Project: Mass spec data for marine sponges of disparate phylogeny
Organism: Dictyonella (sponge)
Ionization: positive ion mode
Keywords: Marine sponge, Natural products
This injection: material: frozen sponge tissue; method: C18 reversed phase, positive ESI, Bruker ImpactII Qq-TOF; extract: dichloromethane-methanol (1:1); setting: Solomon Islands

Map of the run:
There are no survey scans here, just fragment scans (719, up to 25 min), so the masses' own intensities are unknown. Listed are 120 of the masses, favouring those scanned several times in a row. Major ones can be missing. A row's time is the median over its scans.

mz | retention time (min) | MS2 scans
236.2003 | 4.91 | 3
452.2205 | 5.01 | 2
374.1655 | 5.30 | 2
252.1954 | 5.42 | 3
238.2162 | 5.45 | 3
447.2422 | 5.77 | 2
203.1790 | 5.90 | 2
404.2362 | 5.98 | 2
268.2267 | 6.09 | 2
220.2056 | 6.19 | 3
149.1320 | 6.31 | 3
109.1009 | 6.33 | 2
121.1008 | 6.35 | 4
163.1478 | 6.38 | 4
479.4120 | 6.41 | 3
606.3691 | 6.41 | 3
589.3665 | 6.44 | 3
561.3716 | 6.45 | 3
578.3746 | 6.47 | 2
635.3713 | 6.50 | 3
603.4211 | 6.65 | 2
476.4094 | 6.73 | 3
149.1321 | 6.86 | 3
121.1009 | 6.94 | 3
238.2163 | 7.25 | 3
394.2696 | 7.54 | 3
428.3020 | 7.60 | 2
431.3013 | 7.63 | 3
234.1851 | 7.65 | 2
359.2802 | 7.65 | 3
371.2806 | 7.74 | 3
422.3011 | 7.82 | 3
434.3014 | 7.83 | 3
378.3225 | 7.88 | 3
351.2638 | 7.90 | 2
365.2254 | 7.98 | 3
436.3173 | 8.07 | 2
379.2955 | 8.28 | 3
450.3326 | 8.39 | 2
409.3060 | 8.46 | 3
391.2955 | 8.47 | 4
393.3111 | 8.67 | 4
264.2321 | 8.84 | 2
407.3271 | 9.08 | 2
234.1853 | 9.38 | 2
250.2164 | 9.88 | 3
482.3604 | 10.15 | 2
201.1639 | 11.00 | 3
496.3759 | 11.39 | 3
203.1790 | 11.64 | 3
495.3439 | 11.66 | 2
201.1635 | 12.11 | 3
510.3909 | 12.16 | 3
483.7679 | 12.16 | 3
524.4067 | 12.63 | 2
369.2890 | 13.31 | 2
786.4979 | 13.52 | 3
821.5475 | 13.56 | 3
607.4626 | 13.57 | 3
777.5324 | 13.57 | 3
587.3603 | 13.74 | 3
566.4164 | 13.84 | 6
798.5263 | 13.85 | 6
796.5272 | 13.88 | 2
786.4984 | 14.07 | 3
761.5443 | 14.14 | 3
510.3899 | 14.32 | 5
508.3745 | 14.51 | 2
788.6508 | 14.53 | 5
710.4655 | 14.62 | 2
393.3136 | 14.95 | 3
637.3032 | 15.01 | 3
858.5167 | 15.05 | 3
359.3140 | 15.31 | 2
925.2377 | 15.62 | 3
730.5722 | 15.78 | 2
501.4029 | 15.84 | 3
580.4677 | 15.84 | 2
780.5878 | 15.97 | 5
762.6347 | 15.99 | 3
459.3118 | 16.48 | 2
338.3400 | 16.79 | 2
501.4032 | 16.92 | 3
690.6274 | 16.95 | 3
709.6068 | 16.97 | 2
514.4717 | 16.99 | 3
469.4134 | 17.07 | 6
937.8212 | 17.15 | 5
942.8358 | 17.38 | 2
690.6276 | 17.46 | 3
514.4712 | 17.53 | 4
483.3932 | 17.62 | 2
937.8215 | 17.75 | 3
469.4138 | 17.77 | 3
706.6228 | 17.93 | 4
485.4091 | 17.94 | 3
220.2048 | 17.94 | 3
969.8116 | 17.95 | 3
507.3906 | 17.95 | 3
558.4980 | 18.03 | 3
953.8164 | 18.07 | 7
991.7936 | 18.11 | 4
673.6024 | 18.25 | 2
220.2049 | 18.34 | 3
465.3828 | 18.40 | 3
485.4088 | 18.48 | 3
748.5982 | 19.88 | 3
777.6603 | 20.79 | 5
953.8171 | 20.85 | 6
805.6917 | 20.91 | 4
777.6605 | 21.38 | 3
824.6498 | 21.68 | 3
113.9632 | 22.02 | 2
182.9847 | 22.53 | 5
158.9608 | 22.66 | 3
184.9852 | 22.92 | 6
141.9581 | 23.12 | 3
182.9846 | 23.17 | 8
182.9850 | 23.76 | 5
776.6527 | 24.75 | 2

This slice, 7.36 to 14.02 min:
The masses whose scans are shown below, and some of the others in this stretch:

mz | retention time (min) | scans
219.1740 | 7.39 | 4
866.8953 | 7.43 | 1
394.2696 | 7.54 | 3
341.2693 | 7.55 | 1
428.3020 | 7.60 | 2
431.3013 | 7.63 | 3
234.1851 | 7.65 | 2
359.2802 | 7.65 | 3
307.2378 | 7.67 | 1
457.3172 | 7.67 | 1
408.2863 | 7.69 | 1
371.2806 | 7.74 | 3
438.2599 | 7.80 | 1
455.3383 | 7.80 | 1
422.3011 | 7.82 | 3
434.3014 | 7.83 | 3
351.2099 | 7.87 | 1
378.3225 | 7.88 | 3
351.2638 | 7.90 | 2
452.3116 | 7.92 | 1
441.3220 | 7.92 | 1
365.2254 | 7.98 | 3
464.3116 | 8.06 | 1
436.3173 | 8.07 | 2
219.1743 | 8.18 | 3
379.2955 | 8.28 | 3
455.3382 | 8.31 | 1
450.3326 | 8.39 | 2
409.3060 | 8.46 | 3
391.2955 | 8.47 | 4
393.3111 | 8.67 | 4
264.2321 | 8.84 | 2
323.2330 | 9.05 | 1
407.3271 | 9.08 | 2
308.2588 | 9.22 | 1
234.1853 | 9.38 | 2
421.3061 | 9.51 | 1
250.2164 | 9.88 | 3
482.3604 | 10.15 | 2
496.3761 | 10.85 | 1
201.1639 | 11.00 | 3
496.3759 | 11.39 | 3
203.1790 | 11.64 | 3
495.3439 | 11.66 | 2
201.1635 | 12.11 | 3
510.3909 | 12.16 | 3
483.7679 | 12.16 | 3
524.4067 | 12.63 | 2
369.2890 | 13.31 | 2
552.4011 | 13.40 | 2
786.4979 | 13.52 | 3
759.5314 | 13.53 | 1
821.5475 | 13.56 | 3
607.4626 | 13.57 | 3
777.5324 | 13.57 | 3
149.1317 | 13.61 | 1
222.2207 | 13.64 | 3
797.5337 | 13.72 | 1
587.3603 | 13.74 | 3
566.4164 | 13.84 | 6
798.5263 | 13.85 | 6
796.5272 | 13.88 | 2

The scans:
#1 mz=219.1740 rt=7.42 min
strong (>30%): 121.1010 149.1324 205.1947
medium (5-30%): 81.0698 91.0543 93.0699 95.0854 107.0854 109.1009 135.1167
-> The ion is C15H23O+. Confidence 1.00.
Peaks:
  135.1167 = C10H15+ loss of C5H8O
  109.1009 = C8H13+
  107.0854 = C8H11+
  95.0854 = C7H11+
  93.0699 = C7H9+
  91.0543 = C7H7+
  81.0698 = C6H9+

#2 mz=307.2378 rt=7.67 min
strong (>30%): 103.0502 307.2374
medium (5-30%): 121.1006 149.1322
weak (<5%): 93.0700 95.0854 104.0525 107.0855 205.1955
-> Tentative composition C18H31N2O2+. Confidence 0.59.
Peaks:
  307.2374 = C18H31N2O2+ (precursor)
  107.0855 = C8H11+
  103.0502 = C3H7N2O2+
  95.0854 = C7H11+

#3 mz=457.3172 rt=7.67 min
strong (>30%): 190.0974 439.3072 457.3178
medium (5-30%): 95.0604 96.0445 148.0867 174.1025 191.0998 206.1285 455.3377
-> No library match. Formula candidates: C26H41N4O3+ 0.39. Mass differences fit H2O to 439.3072. Fragments with one fitting formula: 95.0604 C5H7N2+.

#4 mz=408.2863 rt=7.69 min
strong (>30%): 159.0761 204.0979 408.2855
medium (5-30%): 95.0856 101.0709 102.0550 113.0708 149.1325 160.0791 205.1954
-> Tentative composition C22H38N3O4+. Confidence 0.51.
Peaks:
  408.2855 = C22H38N3O4+ (precursor)
  205.1954 = C15H25+
  204.0979 = C7H14N3O4+
  159.0761 = C6H11N2O3+
  113.0708 = C5H9N2O+
  102.0550 = C4H8NO2+
  101.0709 = C4H9N2O+
  95.0856 = C7H11+

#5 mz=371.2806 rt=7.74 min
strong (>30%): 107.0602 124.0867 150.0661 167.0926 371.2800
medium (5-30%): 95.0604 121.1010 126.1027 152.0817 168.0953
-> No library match. Formula candidates: C22H35N4O+ 0.13. Fragments with one fitting formula: 95.0604 C5H7N2+.

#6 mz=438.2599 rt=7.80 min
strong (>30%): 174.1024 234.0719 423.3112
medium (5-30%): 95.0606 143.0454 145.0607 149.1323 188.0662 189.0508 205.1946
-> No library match. Formula: undetermined. Fragments with one fitting formula: 95.0606 C5H7N2+.

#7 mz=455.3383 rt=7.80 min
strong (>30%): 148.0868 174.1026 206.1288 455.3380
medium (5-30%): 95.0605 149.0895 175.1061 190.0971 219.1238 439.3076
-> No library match. Formula: undetermined. Fragments with one fitting formula: 95.0605 C5H7N2+.

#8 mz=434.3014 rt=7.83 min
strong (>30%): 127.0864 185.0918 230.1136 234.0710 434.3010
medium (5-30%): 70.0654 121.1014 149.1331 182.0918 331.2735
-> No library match. Formula: undetermined. Fragments with one fitting formula: 70.0654 C4H8N+. Commonly read as 70.0654 (proline immonium), though other structures fit.

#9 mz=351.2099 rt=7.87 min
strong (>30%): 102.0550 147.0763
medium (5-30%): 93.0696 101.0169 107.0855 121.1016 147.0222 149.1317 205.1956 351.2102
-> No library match. Formula: undetermined. Fragments with one fitting formula: 107.0855 C8H11+, 102.0550 C4H8NO2+, 93.0696 C7H9+.

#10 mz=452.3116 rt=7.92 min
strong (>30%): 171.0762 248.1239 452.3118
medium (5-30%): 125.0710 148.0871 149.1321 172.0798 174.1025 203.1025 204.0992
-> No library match. Formula candidates: C24H42N3O5+ 0.32.

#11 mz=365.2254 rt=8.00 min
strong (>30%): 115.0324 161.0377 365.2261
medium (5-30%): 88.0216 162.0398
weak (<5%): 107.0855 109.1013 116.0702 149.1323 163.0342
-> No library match. Formula candidates: C20H33N2O2S+ 0.19.

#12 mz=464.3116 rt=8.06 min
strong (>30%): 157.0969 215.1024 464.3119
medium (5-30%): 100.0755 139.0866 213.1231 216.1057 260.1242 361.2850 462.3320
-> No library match. Formula candidates: C25H42N3O5+ 0.16.

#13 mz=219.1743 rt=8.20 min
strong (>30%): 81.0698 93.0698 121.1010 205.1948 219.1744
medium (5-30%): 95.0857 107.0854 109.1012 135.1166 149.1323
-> The ion is C15H23O+. Confidence 1.00.
Peaks:
  219.1744 = C15H23O+ (precursor)
  135.1166 = C10H15+ loss of C5H8O
  109.1012 = C8H13+
  107.0854 = C8H11+
  95.0857 = C7H11+
  93.0698 = C7H9+
  81.0698 = C6H9+

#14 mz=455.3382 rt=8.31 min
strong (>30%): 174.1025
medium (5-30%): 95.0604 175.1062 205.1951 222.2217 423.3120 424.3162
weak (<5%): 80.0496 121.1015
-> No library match. Formula candidates: C27H43N4O2+ 0.08. Mass differences fit CH4O to 423.3120. Fragments with one fitting formula: 95.0604 C5H7N2+.

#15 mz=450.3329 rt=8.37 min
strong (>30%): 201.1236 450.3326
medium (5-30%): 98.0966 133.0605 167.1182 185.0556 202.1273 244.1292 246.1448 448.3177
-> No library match. Formula candidates: C25H44N3O4+ 0.24. Fragments with one fitting formula: 98.0966 C6H12N+.

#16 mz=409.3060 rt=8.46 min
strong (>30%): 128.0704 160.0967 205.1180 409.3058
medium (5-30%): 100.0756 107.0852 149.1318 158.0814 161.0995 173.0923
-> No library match. Formula candidates: C23H41N2O4+ 0.45. Fragments with one fitting formula: 107.0852 C8H11+.

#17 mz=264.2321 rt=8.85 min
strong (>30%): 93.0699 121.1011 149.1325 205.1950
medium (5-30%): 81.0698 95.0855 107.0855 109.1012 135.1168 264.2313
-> The ion is C17H30NO+. Confidence 1.00. Class: Prenol lipids.
Peaks:
  264.2313 = C17H30NO+ (precursor)
  205.1950 = C15H25+ loss of C2H5NO
  135.1168 = C10H15+
  109.1012 = C8H13+
  107.0855 = C8H11+
  95.0855 = C7H11+
  93.0699 = C7H9+
  81.0698 = C6H9+

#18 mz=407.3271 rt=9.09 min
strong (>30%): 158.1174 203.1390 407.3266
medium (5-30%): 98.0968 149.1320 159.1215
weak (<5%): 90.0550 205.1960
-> Tentative composition C29H43O+. A better scan would help confirm this. Much of the strong signal is not assigned to this ion.

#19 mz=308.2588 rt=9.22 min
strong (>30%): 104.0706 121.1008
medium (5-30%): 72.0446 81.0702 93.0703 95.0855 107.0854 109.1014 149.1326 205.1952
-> C19H34NO2+; most likely C19H33NO2 as [M+H]+. No structure assigned. Confidence 0.73. Class: Prenol lipids.
Peaks:
  205.1952 = C15H25+
  109.1014 = C8H13+
  107.0854 = C8H11+
  104.0706 = C4H10NO2+
  95.0855 = C7H11+
  93.0703 = C7H9+
  81.0702 = C6H9+
  72.0446 = C3H6NO+
Possible structures for C19H33NO2 [M+H]+ (probability):
  CC(C)=CCCC(C)=CCCC(C)=CCOC(=O)CCCN (in silico) 0.06
  CC(C)=CCCC(C)=CCCC(C)=CCOC(=O)NC(C)C 0.04
  CC(C)=CCCC(C)=CCCC(C)=CCNCCCC(=O)O (in silico) 0.03
  other 0.87

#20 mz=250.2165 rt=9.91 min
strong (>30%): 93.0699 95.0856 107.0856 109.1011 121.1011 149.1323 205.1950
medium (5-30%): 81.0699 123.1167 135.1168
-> The ion is C16H28NO+. Confidence 1.00. Class: Prenol lipids.
Peaks:
  205.1950 = C15H25+ loss of CH3NO
  135.1168 = C10H15+
  123.1167 = C9H15+
  109.1011 = C8H13+
  107.0856 = C8H11+
  95.0856 = C7H11+
  93.0699 = C7H9+
  81.0699 = C6H9+

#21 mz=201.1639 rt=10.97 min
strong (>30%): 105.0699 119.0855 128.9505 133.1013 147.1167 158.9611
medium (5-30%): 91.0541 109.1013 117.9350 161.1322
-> The ion is C15H21+. Confidence 1.00.
Peaks:
  161.1322 = C12H17+ loss of C3H4
  147.1167 = C11H15+ loss of C4H6
  133.1013 = C10H13+ loss of C5H8
  119.0855 = C9H11+ loss of C6H10
  109.1013 = C8H13+ loss of C7H8
  105.0699 = C8H9+ loss of C7H12
  91.0541 = C7H7+

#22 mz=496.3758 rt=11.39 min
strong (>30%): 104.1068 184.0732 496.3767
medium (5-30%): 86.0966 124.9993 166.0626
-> Likely the lipid LPC O-17:0 (C25H54NO6P, [M+H]+). Confidence 0.80.
Peaks:
  496.3767 = C25H55NO6P+ (precursor)
  184.0732 = C5H15NO4P+
  166.0626 = C5H13NO3P+
  124.9993 = C2H6O4P+
  104.1068 = C5H14NO+
  86.0966 = C5H12N+

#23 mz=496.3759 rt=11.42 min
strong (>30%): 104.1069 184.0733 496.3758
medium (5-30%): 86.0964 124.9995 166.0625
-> Likely the lipid LPC O-17:0 (C25H54NO6P, [M+H]+). Confidence 0.80.
Peaks:
  496.3758 = C25H55NO6P+ (precursor)
  184.0733 = C5H15NO4P+
  166.0625 = C5H13NO3P+
  124.9995 = C2H6O4P+
  104.1069 = C5H14NO+
  86.0964 = C5H12N+

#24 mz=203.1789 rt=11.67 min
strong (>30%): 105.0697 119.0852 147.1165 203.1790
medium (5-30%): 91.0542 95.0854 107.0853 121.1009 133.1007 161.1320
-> The ion is C15H23+. Confidence 1.00.
Peaks:
  203.1790 = C15H23+ (precursor)
  161.1320 = C12H17+ loss of C3H6
  147.1165 = C11H15+ loss of C4H8
  133.1007 = C10H13+ loss of C5H10
  119.0852 = C9H11+ loss of C6H12
  107.0853 = C8H11+ loss of C7H12
  105.0697 = C8H9+ loss of C7H14
  95.0854 = C7H11+
  91.0542 = C7H7+

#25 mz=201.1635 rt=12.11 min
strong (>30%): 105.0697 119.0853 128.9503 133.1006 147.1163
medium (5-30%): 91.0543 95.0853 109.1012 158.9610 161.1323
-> The ion is C15H21+. Confidence 1.00.
Peaks:
  161.1323 = C12H17+ loss of C3H4
  147.1163 = C11H15+ loss of C4H6
  133.1006 = C10H13+ loss of C5H8
  119.0853 = C9H11+ loss of C6H10
  109.1012 = C8H13+ loss of C7H8
  105.0697 = C8H9+ loss of C7H12
  95.0853 = C7H11+
  91.0543 = C7H7+

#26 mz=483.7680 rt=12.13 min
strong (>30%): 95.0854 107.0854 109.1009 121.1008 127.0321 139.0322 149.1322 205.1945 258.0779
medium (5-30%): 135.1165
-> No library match. Formula: undetermined. Fragments with one fitting formula: 135.1165 C10H15+, 109.1009 C8H13+, 107.0854 C8H11+, 95.0854 C7H11+.

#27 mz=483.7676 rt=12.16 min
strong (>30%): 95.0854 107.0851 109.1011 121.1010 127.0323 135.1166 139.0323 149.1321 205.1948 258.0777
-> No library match. Formula: undetermined. Fragments with one fitting formula: 135.1166 C10H15+, 109.1011 C8H13+, 107.0851 C8H11+, 95.0854 C7H11+.

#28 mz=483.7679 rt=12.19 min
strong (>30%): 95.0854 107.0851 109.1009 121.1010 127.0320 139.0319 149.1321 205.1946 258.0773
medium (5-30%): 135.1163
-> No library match. Formula: undetermined. Fragments with one fitting formula: 135.1163 C10H15+, 109.1009 C8H13+, 107.0851 C8H11+, 95.0854 C7H11+.

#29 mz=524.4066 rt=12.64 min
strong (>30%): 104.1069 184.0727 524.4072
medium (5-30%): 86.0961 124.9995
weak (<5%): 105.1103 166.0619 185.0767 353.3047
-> C27H59NO6P+; most likely C27H58NO6P as [M+H]+. No structure assigned. Confidence 0.92. Class: Glycerophospholipids.
Peaks:
  524.4072 = C27H59NO6P+ (precursor)
  184.0727 = C5H15NO4P+
  166.0619 = C5H13NO3P+
  124.9995 = C2H6O4P+
  104.1069 = C5H14NO+
  86.0961 = C5H12N+

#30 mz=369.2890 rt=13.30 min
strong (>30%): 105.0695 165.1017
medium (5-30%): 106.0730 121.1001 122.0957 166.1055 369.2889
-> C24H37N2O+; most likely C24H36N2O as [M+H]+. No structure assigned. Confidence 0.84. Class: Prenol lipids.
Peaks:
  369.2889 = C24H37N2O+ (precursor)
  165.1017 = C9H13N2O+
  122.0957 = C8H12N+
  105.0695 = C8H9+
Possible structures for C24H36N2O [M+H]+ (probability):
  CC(C)C1CC2C3(C)CC1CC(C3)C2(C)NC(=O)NCCc1ccccc1 0.18
  CC(C)C1=CC2(CCC(C)(NC(=O)NCCc3ccccc3)C2)C(C)CC1 0.10
  CC(C)=CCCC(C)=CCCC(C)=CCNC(=O)NCCc1ccccc1 (in silico) 0.05
  other 0.67

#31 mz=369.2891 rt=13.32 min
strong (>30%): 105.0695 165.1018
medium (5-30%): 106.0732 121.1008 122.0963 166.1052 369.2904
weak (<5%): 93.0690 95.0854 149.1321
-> C24H37N2O+; most likely C24H36N2O as [M+H]+. No structure assigned. Confidence 0.84. Class: Prenol lipids.
Peaks:
  369.2904 = C24H37N2O+ (precursor)
  165.1018 = C9H13N2O+
  122.0963 = C8H12N+
  105.0695 = C8H9+
  95.0854 = C7H11+
  93.0690 = C7H9+
Possible structures for C24H36N2O [M+H]+ (probability):
  CC(C)C1CC2C3(C)CC1CC(C3)C2(C)NC(=O)NCCc1ccccc1 0.18
  CC(C)C1=CC2(CCC(C)(NC(=O)NCCc3ccccc3)C2)C(C)CC1 0.10
  CC(C)=CCCC(C)=CCCC(C)=CCNC(=O)NCCc1ccccc1 (in silico) 0.05
  other 0.67

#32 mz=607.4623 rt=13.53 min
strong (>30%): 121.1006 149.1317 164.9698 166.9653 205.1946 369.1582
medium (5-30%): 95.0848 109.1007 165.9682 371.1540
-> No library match. Formula: undetermined. Fragments with one fitting formula: 109.1007 C8H13+.

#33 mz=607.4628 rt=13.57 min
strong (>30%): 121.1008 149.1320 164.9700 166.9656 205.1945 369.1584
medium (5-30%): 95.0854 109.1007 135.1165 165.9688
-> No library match. Formula: undetermined. Fragments with one fitting formula: 135.1165 C10H15+, 95.0854 C7H11+.

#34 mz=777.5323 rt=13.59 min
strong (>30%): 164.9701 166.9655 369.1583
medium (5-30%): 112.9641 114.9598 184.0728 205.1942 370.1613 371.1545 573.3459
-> Tentative composition C43H79NaO8P+. Another ion of the same compound would help confirm this. Confidence 0.56.
Peaks:
  205.1942 = C15H25+
  164.9701 = C5H3NaO3P+

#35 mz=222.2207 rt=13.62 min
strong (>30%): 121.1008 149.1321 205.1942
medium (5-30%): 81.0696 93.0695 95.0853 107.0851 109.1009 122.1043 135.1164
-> The ion is C15H28N+. Confidence 1.00.
Peaks:
  205.1942 = C15H25+ loss of NH3
  135.1164 = C10H15+ loss of C5H13N
  109.1009 = C8H13+
  107.0851 = C8H11+
  95.0853 = C7H11+
  93.0695 = C7H9+
  81.0696 = C6H9+

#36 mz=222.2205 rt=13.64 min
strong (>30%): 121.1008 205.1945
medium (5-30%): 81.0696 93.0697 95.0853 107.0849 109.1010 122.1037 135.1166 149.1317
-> The ion is C15H28N+. Confidence 1.00.
Peaks:
  205.1945 = C15H25+ loss of NH3
  135.1166 = C10H15+ loss of C5H13N
  109.1010 = C8H13+
  107.0849 = C8H11+
  95.0853 = C7H11+
  93.0697 = C7H9+
  81.0696 = C6H9+

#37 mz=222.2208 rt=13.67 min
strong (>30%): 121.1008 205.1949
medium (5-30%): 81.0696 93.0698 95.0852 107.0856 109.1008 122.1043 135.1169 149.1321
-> The ion is C15H28N+. Confidence 1.00.
Peaks:
  205.1949 = C15H25+ loss of NH3
  135.1169 = C10H15+ loss of C5H13N
  109.1008 = C8H13+
  107.0856 = C8H11+
  95.0852 = C7H11+
  93.0698 = C7H9+
  81.0696 = C6H9+

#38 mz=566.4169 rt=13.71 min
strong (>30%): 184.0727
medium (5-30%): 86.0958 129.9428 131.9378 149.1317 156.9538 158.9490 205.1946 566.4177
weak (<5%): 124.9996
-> C29H61NO7P+; most likely C29H60NO7P as [M+H]+. No structure assigned. Confidence 0.96. Class: Glycerophospholipids.
Peaks:
  566.4177 = C29H61NO7P+ (precursor)
  205.1946 = C15H25+
  184.0727 = C5H15NO4P+
  156.9538 = CH2O7P+
  124.9996 = C2H6O4P+
  86.0958 = C5H12N+

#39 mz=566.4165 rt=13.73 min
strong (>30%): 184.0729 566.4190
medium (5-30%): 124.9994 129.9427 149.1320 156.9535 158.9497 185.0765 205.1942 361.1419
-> C29H61NO7P+; most likely C29H60NO7P as [M+H]+. No structure assigned. Confidence 0.96. Class: Glycerophospholipids.
Peaks:
  566.4190 = C29H61NO7P+ (precursor)
  205.1942 = C15H25+
  184.0729 = C5H15NO4P+
  156.9535 = CH2O7P+
  124.9994 = C2H6O4P+

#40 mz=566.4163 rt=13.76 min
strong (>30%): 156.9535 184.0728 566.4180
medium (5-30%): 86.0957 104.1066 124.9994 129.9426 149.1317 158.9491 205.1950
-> Lipid: LPC 21:0 (C29H60NO7P, [M+H]+).
Peaks:
  566.4180 = C29H61NO7P+ (precursor)
  205.1950 = C15H25+
  184.0728 = C5H15NO4P+
  156.9535 = CH2O7P+
  124.9994 = C2H6O4P+
  104.1066 = C5H14NO+
  86.0957 = C5H12N+

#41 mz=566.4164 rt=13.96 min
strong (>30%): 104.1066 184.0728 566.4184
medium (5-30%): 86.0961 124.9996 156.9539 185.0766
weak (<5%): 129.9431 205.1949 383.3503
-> Fragments are those of a lysophosphatidylcholine. Mass fits LPC 21:0, C29H60NO7P, as [M+H]+. The spectrum gives chain length, not branching or attachment site.
Peaks:
  566.4184 = C29H61NO7P+ (precursor)
  184.0728 = C5H15NO4P+
  156.9539 = CH2O7P+
  124.9996 = C2H6O4P+
  104.1066 = C5H14NO+
  86.0961 = C5H12N+

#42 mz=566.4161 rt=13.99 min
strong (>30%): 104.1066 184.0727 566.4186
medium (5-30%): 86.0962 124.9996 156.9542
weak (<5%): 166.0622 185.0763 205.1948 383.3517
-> Fragments are those of a lysophosphatidylcholine. Mass fits LPC 21:0, C29H60NO7P, as [M+H]+.
Peaks:
  566.4186 = C29H61NO7P+ (precursor)
  184.0727 = C5H15NO4P+
  156.9542 = CH2O7P+
  124.9996 = C2H6O4P+
  104.1066 = C5H14NO+
  86.0962 = C5H12N+

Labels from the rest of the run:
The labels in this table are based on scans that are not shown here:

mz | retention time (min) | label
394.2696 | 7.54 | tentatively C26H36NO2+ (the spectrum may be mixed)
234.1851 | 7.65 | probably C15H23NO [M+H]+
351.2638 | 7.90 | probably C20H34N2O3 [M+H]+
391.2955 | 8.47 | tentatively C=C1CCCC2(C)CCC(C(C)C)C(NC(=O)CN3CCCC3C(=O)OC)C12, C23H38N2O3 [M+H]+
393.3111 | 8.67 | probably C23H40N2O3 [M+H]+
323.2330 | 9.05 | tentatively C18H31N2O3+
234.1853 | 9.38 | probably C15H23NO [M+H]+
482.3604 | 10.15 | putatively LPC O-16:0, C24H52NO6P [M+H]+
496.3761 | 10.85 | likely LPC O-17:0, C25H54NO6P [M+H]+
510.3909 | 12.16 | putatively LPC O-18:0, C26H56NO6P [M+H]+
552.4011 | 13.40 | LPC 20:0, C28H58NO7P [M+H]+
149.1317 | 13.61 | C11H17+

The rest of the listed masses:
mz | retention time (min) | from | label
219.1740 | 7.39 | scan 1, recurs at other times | C15H23O+ (perhaps background, or a peak's tail)
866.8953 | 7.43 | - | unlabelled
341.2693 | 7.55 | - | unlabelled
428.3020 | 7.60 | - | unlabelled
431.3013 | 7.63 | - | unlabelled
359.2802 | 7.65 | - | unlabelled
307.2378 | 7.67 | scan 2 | tentatively C18H31N2O2+
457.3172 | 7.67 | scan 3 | unlabelled
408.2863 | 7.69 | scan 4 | tentatively C22H38N3O4+
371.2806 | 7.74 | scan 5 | unlabelled
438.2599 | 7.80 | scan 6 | unlabelled
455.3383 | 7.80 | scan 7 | unlabelled
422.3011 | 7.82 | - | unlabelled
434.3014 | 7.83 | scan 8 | unlabelled
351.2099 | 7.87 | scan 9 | unlabelled
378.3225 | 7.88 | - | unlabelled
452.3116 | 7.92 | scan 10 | unlabelled
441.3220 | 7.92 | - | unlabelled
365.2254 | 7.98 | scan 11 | unlabelled
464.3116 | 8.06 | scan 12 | unlabelled
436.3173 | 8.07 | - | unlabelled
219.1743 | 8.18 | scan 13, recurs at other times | C15H23O+ (perhaps background, or a peak's tail)
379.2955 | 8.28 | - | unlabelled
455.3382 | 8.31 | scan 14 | unlabelled
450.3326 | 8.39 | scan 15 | unlabelled
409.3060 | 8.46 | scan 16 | unlabelled
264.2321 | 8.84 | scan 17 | C17H30NO+
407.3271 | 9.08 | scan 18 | tentatively C29H43O+ (the spectrum may be mixed)
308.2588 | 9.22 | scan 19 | probably C19H33NO2 [M+H]+
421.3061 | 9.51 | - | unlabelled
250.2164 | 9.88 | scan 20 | C16H28NO+
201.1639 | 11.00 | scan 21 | C15H21+
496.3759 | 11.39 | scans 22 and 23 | likely LPC O-17:0, C25H54NO6P [M+H]+
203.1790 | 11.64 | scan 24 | C15H23+
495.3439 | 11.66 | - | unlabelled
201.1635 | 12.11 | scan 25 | C15H21+
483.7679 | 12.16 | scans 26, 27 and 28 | unlabelled
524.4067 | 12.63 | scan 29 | probably C27H58NO6P [M+H]+
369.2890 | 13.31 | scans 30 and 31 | probably C24H36N2O [M+H]+
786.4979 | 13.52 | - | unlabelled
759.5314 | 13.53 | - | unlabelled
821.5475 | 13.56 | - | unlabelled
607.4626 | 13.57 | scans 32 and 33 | unlabelled
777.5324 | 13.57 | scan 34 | tentatively C43H79NaO8P+
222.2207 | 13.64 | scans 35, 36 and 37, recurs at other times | C15H28N+ (perhaps background, or a peak's tail)
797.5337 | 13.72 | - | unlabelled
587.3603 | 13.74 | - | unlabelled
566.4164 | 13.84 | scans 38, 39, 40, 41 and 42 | LPC 21:0, C29H60NO7P [M+H]+
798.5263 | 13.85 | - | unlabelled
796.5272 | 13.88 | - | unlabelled